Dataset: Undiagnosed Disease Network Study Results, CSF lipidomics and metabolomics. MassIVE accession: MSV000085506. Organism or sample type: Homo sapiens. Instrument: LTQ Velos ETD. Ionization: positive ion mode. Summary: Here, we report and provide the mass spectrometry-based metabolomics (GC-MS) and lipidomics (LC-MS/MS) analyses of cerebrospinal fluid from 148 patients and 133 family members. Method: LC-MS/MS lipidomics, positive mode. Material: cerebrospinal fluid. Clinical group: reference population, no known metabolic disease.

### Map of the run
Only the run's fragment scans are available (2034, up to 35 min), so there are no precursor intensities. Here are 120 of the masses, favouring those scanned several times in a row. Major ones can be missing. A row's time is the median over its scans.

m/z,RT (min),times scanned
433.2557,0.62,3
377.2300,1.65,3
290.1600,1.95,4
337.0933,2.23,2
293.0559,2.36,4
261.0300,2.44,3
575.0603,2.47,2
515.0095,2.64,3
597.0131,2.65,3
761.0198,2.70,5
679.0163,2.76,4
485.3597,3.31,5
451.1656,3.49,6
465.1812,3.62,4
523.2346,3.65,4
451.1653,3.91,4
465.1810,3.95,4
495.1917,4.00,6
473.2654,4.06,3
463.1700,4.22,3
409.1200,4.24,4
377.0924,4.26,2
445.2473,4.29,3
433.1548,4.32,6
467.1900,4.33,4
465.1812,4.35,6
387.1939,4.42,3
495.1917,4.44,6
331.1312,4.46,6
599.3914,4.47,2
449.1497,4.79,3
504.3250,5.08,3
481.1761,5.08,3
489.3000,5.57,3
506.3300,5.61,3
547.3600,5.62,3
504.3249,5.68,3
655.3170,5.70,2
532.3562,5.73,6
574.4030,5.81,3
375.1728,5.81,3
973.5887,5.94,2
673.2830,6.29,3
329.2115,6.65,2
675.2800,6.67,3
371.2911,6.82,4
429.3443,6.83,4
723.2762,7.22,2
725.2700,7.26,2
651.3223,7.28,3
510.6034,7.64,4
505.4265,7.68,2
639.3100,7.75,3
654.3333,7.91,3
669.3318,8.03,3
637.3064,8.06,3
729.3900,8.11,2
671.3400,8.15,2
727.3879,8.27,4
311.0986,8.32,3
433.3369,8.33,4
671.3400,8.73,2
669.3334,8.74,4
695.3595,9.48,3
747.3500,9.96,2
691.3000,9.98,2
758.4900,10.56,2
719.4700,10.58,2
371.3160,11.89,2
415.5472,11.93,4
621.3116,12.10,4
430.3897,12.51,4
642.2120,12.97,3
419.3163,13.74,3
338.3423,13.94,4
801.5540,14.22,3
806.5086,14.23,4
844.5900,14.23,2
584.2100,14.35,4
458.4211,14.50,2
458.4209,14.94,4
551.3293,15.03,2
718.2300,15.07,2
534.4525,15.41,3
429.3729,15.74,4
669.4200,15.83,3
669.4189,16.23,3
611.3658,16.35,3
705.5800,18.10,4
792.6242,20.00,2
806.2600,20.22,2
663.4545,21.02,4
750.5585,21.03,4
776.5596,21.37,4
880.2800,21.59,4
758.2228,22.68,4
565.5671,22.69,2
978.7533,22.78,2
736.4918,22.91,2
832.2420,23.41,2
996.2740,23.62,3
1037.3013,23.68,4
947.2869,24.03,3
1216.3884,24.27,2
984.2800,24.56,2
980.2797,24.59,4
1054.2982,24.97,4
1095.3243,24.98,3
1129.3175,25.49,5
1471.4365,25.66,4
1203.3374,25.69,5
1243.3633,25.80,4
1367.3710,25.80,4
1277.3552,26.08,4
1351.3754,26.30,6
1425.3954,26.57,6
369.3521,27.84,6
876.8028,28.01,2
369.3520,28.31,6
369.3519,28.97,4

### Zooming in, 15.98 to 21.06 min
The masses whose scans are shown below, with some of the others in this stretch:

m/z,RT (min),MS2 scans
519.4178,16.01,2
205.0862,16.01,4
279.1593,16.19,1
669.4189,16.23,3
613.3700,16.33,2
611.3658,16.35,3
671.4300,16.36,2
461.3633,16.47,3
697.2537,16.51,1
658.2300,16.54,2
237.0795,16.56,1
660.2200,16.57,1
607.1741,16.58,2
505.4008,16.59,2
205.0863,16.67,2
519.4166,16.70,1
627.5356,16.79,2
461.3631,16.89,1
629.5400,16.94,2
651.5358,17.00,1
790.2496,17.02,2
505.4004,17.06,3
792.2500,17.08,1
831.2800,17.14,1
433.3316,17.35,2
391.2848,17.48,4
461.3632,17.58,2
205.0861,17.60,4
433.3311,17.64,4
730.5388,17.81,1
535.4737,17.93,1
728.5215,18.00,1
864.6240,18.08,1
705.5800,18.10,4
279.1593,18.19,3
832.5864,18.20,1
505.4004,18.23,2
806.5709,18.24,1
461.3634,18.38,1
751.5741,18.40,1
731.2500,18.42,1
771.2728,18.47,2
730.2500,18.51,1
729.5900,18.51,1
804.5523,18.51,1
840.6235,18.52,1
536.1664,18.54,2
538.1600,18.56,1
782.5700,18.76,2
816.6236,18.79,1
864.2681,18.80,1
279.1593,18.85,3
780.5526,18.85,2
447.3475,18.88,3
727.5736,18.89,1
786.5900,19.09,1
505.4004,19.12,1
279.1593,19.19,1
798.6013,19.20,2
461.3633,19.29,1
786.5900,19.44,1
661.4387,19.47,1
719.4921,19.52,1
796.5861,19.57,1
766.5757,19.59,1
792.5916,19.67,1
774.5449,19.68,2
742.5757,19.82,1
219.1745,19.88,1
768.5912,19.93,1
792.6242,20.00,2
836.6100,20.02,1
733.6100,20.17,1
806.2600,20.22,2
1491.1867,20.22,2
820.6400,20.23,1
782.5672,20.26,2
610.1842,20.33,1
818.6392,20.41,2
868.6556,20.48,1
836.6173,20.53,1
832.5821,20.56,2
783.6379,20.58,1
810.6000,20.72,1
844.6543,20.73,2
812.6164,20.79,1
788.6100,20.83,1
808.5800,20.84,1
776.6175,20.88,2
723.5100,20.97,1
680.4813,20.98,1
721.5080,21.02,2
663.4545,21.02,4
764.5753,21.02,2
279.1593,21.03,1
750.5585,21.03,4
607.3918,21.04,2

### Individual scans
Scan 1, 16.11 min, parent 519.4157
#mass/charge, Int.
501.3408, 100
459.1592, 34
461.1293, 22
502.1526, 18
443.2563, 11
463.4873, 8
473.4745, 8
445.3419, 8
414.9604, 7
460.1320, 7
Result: Ion formula probably C31H55N2O4+. A better scan would help confirm this.

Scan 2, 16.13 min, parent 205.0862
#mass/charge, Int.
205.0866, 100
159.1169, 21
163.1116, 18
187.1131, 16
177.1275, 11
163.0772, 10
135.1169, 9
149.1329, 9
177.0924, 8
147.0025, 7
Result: Ion formula probably C12H13O3+. A better scan would help confirm this.

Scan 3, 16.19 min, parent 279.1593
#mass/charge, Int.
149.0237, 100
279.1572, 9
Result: [M+H]+ of C16H22O4; a weak lead is Dibutyl phthalate, CCCCOC(=O)c1ccccc1C(=O)OCCCC or something close to it. Confidence 0.51.
Peaks:
  m/z 149.0237 C8H5O3+
  m/z 279.1572 precursor

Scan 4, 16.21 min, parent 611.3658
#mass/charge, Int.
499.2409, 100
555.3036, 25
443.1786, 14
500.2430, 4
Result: Ion formula probably C40H52O3P+. Confidence 0.66.
Candidates for C40H51O3P [M+H]+, with the chance of each:
  CC(C)(C)c1ccc(OP(Oc2ccc(-c3ccccc3)cc2)Oc2ccc(C(C)(C)C)cc2C(C)(C)C)c(C(C)(C)C)c1 (in silico) 10%
  none of these 90%
Peaks:
  m/z 443.1786 C28H28O3P+
  m/z 499.2409 C32H36O3P+
  m/z 555.3036 C36H44O3P+

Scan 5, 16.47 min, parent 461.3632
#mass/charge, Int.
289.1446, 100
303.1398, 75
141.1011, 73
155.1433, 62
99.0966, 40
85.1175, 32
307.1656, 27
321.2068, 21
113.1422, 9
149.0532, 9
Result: Ion formula C29H49O4+; adduct and structure open. A better scan would help confirm this. Some main peaks are unassigned, so the spectrum may be mixed.

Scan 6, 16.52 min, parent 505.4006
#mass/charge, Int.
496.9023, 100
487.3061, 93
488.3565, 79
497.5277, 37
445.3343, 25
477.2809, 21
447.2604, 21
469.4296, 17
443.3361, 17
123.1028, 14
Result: Ion formula probably C30H53N2O4+. A better scan would help confirm this.

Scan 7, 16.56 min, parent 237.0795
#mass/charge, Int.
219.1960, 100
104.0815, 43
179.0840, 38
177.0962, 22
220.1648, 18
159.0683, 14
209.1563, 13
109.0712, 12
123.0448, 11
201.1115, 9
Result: Unassigned.

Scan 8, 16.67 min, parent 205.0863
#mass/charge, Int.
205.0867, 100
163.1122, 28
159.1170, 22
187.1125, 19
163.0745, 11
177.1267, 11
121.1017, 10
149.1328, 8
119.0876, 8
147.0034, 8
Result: Ion formula probably C12H13O3+. A better scan would help confirm this.

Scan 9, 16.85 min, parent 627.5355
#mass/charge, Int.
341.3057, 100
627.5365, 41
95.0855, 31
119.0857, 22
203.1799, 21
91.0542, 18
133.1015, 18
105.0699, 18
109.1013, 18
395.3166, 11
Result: Ion formula probably C41H71O4+.
Peaks:
  m/z 91.0542 C7H7+
  m/z 95.0855 C7H11+
  m/z 105.0699 C8H9+
  m/z 109.1013 C8H13+
  m/z 119.0857 C9H11+
  m/z 133.1015 C10H13+
  m/z 203.1799 C15H23+
  m/z 341.3057 C21H41O3+
  m/z 395.3166 C24H43O4+
  m/z 627.5365 precursor

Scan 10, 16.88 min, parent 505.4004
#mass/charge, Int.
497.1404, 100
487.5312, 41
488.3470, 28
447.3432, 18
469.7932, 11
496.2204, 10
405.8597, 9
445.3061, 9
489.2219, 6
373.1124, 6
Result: Ion formula probably C30H53N2O4+. A better scan would help confirm this. Some main peaks are unassigned, so the spectrum may be mixed.

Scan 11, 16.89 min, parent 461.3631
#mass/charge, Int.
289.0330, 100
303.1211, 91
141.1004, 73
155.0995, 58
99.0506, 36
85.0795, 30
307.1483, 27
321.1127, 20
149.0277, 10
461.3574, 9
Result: Ion formula probably C29H49O4+. A better scan would help confirm this. Some main peaks are unassigned, so the spectrum may be mixed.

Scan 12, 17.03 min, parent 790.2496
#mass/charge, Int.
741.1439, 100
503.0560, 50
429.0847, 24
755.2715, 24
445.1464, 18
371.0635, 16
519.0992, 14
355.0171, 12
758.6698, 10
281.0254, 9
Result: Reads as siloxane background ion. A better scan would help confirm this. Confidence 0.93.

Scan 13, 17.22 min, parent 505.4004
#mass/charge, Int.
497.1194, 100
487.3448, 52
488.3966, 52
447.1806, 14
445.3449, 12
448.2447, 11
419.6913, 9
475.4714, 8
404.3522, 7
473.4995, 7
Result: Ion formula probably C30H53N2O4+. A better scan would help confirm this.

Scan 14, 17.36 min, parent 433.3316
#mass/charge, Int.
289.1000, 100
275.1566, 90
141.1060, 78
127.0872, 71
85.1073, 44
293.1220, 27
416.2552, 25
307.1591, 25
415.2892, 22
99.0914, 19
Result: Ion formula probably C27H45O4+. A better scan would help confirm this. Some main peaks are unassigned, so the spectrum may be mixed.

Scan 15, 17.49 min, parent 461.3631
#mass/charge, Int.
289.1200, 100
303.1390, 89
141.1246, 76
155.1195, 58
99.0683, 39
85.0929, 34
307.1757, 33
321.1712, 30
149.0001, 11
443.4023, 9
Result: Ion formula C29H49O4+; adduct and structure open. A better scan would help confirm this. Some main peaks are unassigned, so the spectrum may be mixed.

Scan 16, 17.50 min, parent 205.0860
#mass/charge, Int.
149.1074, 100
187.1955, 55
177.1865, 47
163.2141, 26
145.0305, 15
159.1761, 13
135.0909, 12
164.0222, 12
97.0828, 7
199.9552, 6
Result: Ion formula probably C12H13O3+. A better scan would help confirm this. Some main peaks are unassigned, so the spectrum may be mixed.

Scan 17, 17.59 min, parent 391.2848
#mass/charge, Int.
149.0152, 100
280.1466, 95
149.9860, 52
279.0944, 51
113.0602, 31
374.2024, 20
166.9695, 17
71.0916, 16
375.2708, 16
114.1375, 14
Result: Ion formula probably C24H39O4+. A better scan would help confirm this. Some main peaks are unassigned, so the spectrum may be mixed.

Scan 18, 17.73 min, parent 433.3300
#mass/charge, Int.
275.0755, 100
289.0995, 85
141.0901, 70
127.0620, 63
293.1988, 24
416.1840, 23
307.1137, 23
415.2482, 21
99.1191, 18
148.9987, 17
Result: Ion formula probably C27H45O4+. A better scan would help confirm this. Some main peaks are unassigned, so the spectrum may be mixed.

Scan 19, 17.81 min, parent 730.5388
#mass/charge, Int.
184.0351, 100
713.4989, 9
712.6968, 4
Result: Ion formula probably C40H77NO8P+. A better scan would help confirm this.

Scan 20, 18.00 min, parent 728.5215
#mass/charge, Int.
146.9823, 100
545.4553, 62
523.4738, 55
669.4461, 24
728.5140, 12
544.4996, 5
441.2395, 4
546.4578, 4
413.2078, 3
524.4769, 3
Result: C38H76NNaO8P+; most likely C38H76NO8P as [M+Na]+. No structure assigned. Confidence 0.90. Class: Glycerophospholipids.
Peaks:
  m/z 146.9823 C2H5NaO4P+
  m/z 441.2395 C21H39NaO6P+
  m/z 523.4738 C33H63O4+
  m/z 545.4553 C33H62NaO4+
  m/z 669.4461 C35H67NaO8P+
  m/z 728.5140 precursor

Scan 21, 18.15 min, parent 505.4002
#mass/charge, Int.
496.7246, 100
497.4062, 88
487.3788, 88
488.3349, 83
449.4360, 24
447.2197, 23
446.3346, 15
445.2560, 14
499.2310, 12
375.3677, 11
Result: Ion formula probably C30H53N2O4+. A better scan would help confirm this. Some main peaks are unassigned, so the spectrum may be mixed.

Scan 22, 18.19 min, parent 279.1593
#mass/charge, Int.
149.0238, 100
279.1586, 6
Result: C16H23O4+; most likely C16H22O4 as [M+H]+. No structure assigned. Confidence 0.96. Class: Benzene and substituted derivatives.
Peaks:
  m/z 149.0238 C8H5O3+
  m/z 279.1586 precursor

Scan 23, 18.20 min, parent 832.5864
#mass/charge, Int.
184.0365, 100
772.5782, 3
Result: C48H83NO8P+; most likely C48H82NO8P as [M+H]+. No structure assigned. A better scan would help confirm this. Confidence 0.84.
Peaks:
  m/z 184.0365 C4H11NO5P+

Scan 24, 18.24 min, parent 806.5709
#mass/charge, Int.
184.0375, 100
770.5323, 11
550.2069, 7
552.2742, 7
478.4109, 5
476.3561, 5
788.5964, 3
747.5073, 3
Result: C46H81NO8P+; most likely C46H80NO8P as [M+H]+. No structure assigned. Confidence 0.78. Class: Glycerophospholipids.
Peaks:
  m/z 184.0375 C4H11NO5P+
  m/z 552.2742 C28H43NO8P+

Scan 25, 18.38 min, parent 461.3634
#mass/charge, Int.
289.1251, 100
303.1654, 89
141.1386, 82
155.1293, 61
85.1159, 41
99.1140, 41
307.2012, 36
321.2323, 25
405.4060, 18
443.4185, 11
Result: Ion formula C29H49O4+; adduct and structure open. A better scan would help confirm this. Some main peaks are unassigned, so the spectrum may be mixed.

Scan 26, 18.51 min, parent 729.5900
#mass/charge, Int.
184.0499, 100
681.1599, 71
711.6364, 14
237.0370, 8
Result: C41H82N2O6P+; most likely C41H81N2O6P as [M+H]+. No structure assigned. A better scan would help confirm this. Confidence 0.76.

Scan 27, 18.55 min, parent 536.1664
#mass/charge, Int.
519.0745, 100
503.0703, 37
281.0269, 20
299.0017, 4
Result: Reads as siloxane background ion. A better scan would help confirm this. Confidence 0.93.

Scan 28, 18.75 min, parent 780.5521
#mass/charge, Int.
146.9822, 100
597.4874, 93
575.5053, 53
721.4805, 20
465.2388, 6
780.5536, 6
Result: C42H80NNaO8P+; most likely C42H80NO8P as [M+Na]+. No structure assigned. Confidence 0.83.
Peaks:
  m/z 146.9822 C2H5NaO4P+
  m/z 465.2388 C23H39NaO6P+
  m/z 575.5053 C37H67O4+
  m/z 721.4805 C39H71NaO8P+
  m/z 780.5536 precursor

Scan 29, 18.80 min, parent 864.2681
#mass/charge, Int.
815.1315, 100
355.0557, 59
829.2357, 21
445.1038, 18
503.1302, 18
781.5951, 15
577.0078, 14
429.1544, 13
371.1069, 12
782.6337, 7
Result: Reads as siloxane background ion. A better scan would help confirm this. Confidence 0.93.

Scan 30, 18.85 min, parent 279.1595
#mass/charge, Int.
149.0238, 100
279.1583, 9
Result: C16H23O4+; most likely C16H22O4 as [M+H]+. No structure assigned. Confidence 0.96. Class: Benzene and substituted derivatives.
Peaks:
  m/z 149.0238 C8H5O3+
  m/z 279.1583 precursor

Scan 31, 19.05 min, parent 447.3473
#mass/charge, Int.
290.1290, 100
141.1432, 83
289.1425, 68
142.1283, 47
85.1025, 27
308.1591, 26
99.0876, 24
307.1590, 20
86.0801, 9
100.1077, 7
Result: Ion formula probably C28H47O4+. A better scan would help confirm this. Some main peaks are unassigned, so the spectrum may be mixed.

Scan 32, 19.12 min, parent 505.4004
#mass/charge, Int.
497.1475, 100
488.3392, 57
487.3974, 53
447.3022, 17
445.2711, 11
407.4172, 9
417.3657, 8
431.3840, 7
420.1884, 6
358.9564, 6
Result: Ion formula probably C30H53N2O4+. A better scan would help confirm this.

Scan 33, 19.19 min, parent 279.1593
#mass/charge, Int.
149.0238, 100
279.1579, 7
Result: C16H23O4+; most likely C16H22O4 as [M+H]+. No structure assigned. Confidence 0.78. Class: Benzene and substituted derivatives.
Peaks:
  m/z 149.0238 C8H5O3+
  m/z 279.1579 precursor

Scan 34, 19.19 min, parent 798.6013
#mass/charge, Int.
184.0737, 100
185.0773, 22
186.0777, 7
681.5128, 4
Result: Ion formula C45H85NO8P+; adduct and structure open. Confidence 0.99. Class: Glycerophospholipids.
Peaks:
  m/z 184.0737 C5H15NO4P+

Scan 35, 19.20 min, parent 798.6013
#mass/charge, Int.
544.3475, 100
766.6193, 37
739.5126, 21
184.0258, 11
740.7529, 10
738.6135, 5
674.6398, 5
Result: Ion formula C45H85NO8P+; adduct and structure open. A better scan would help confirm this.

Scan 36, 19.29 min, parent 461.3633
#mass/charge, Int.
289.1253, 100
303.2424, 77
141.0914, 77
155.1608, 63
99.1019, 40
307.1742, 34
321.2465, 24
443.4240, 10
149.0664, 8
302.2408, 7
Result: Ion formula C29H49O4+; adduct and structure open. A better scan would help confirm this. Some main peaks are unassigned, so the spectrum may be mixed.

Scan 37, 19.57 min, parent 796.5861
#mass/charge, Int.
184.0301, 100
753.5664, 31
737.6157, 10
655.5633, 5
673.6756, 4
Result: Ion formula C45H83NO8P+; adduct and structure open. A better scan would help confirm this.

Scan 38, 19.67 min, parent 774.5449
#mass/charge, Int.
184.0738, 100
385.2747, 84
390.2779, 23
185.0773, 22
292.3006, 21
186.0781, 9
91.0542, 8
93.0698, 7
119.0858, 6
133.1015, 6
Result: Ion formula C45H77NO7P+; adduct and structure open. Confidence 0.99. Class: Glycerophospholipids.
Peaks:
  m/z 91.0542 C7H7+
  m/z 93.0698 C7H9+
  m/z 119.0858 C9H11+
  m/z 133.1015 C10H13+
  m/z 184.0738 C5H15NO4P+
  m/z 292.3006 C20H38N+
  m/z 385.2747 C25H37O3+
  m/z 390.2779 C20H41NO4P+

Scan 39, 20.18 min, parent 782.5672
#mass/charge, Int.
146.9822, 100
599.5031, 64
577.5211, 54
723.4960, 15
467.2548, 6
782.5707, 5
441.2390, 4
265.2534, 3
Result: [M+Na]+ of PC 34:1, C42H82NO8P. Confidence 0.97.
Peaks:
  m/z 146.9822 C2H5NaO4P+
  m/z 467.2548 C23H41NaO6P+
  m/z 577.5211 C37H69O4+
  m/z 723.4960 C39H73NaO8P+
  m/z 782.5707 precursor

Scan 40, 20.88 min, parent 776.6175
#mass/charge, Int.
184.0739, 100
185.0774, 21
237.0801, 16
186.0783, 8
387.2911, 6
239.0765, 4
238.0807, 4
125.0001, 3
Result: PC 35:0, C43H86NO8P, [M+H]+; phosphatidylcholine by its class-specific fragments.
Peaks:
  m/z 184.0739 C5H15NO4P+
  m/z 387.2911 C25H39O3+

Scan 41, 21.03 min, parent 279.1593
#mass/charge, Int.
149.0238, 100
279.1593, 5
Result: C16H23O4+; most likely C16H22O4 as [M+H]+. No structure assigned. Confidence 0.95.
Peaks:
  m/z 149.0238 C8H5O3+
  m/z 279.1593 precursor

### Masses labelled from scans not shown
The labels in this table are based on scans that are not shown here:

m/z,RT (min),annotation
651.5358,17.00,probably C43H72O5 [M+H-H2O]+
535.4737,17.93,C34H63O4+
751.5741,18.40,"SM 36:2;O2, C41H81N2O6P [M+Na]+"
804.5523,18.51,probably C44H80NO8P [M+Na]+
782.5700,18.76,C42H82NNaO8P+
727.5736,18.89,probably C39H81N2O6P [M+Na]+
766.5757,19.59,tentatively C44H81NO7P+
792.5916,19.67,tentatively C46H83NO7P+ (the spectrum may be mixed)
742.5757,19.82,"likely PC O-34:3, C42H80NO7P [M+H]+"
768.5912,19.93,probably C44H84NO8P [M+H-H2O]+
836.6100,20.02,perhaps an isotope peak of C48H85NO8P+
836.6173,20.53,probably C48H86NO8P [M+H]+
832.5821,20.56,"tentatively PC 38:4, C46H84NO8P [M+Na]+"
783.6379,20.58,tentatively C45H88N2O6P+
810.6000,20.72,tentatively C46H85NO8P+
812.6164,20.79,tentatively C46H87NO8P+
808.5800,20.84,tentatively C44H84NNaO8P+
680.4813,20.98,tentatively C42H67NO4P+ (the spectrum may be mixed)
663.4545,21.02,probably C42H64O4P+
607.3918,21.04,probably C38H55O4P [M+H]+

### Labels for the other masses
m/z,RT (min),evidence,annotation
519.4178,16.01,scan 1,tentatively C31H55N2O4+
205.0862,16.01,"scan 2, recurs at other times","tentatively C12H13O3+ (perhaps background, or a peak's tail)"
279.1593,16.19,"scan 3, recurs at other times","tentatively Dibutyl phthalate or an isomer, C16H22O4 [M+H]+, usually a lab contaminant (perhaps background, or a peak's tail)"
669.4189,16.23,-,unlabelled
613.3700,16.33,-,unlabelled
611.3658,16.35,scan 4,tentatively C40H52O3P+
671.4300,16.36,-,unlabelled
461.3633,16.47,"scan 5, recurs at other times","probably C29H49O4+ (the spectrum may be mixed) (perhaps background, or a peak's tail)"
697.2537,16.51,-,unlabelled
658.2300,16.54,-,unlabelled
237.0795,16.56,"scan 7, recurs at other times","unlabelled (perhaps background, or a peak's tail)"
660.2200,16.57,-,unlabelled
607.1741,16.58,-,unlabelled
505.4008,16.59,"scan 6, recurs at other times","tentatively C30H53N2O4+ (perhaps background, or a peak's tail)"
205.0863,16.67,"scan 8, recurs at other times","tentatively C12H13O3+ (perhaps background, or a peak's tail)"
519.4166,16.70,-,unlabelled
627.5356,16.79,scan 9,tentatively C41H71O4+
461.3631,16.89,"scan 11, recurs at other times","tentatively C29H49O4+ (the spectrum may be mixed) (perhaps background, or a peak's tail)"
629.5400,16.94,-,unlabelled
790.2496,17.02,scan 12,probably a siloxane background ion
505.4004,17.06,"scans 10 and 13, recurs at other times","tentatively C30H53N2O4+ (the spectrum may be mixed) (perhaps background, or a peak's tail)"
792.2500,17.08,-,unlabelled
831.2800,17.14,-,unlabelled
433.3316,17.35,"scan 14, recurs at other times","tentatively C27H45O4+ (the spectrum may be mixed) (perhaps background, or a peak's tail)"
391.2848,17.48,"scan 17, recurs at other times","tentatively C24H39O4+ (the spectrum may be mixed) (perhaps background, or a peak's tail)"
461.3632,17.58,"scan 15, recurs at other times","probably C29H49O4+ (the spectrum may be mixed) (perhaps background, or a peak's tail)"
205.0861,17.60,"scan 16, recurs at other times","tentatively C12H13O3+ (the spectrum may be mixed) (perhaps background, or a peak's tail)"
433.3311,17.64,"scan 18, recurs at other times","tentatively C27H45O4+ (the spectrum may be mixed) (perhaps background, or a peak's tail)"
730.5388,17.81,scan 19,tentatively C40H77NO8P+
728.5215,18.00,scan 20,probably C38H76NO8P [M+Na]+
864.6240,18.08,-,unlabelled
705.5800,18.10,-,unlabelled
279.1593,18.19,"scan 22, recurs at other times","probably C16H22O4 [M+H]+ (perhaps background, or a peak's tail)"
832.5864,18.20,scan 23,probably C48H82NO8P [M+H]+
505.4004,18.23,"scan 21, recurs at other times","tentatively C30H53N2O4+ (the spectrum may be mixed) (perhaps background, or a peak's tail)"
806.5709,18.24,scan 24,probably C46H80NO8P [M+H]+
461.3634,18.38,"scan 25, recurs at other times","probably C29H49O4+ (the spectrum may be mixed) (perhaps background, or a peak's tail)"
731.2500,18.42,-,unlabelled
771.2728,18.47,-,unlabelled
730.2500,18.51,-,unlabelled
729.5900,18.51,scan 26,probably C41H81N2O6P [M+H]+
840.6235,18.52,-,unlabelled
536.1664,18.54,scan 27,probably a siloxane background ion
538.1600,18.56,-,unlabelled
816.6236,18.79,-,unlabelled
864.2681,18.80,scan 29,probably a siloxane background ion
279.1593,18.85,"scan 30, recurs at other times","probably C16H22O4 [M+H]+ (perhaps background, or a peak's tail)"
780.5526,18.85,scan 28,probably C42H80NO8P [M+Na]+
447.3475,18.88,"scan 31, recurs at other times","tentatively C28H47O4+ (the spectrum may be mixed) (perhaps background, or a peak's tail)"
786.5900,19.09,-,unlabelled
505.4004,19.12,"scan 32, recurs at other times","tentatively C30H53N2O4+ (perhaps background, or a peak's tail)"
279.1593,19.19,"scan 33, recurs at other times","probably C16H22O4 [M+H]+ (perhaps background, or a peak's tail)"
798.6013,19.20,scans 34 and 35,C45H85NO8P+
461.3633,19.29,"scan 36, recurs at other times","probably C29H49O4+ (the spectrum may be mixed) (perhaps background, or a peak's tail)"
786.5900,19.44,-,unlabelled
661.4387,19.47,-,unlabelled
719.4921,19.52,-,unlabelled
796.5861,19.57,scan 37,probably C45H83NO8P+
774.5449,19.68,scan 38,C45H77NO7P+
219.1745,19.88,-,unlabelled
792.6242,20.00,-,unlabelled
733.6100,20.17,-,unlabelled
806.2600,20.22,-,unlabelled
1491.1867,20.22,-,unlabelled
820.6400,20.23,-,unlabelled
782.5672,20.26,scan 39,"PC 34:1, C42H82NO8P [M+Na]+"
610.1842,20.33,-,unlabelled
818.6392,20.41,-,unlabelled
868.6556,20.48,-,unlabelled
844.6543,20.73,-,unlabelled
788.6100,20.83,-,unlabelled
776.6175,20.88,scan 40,"PC 35:0, C43H86NO8P [M+H]+"
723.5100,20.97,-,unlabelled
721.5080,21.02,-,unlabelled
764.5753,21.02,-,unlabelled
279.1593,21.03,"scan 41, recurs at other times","probably C16H22O4 [M+H]+ (perhaps background, or a peak's tail)"
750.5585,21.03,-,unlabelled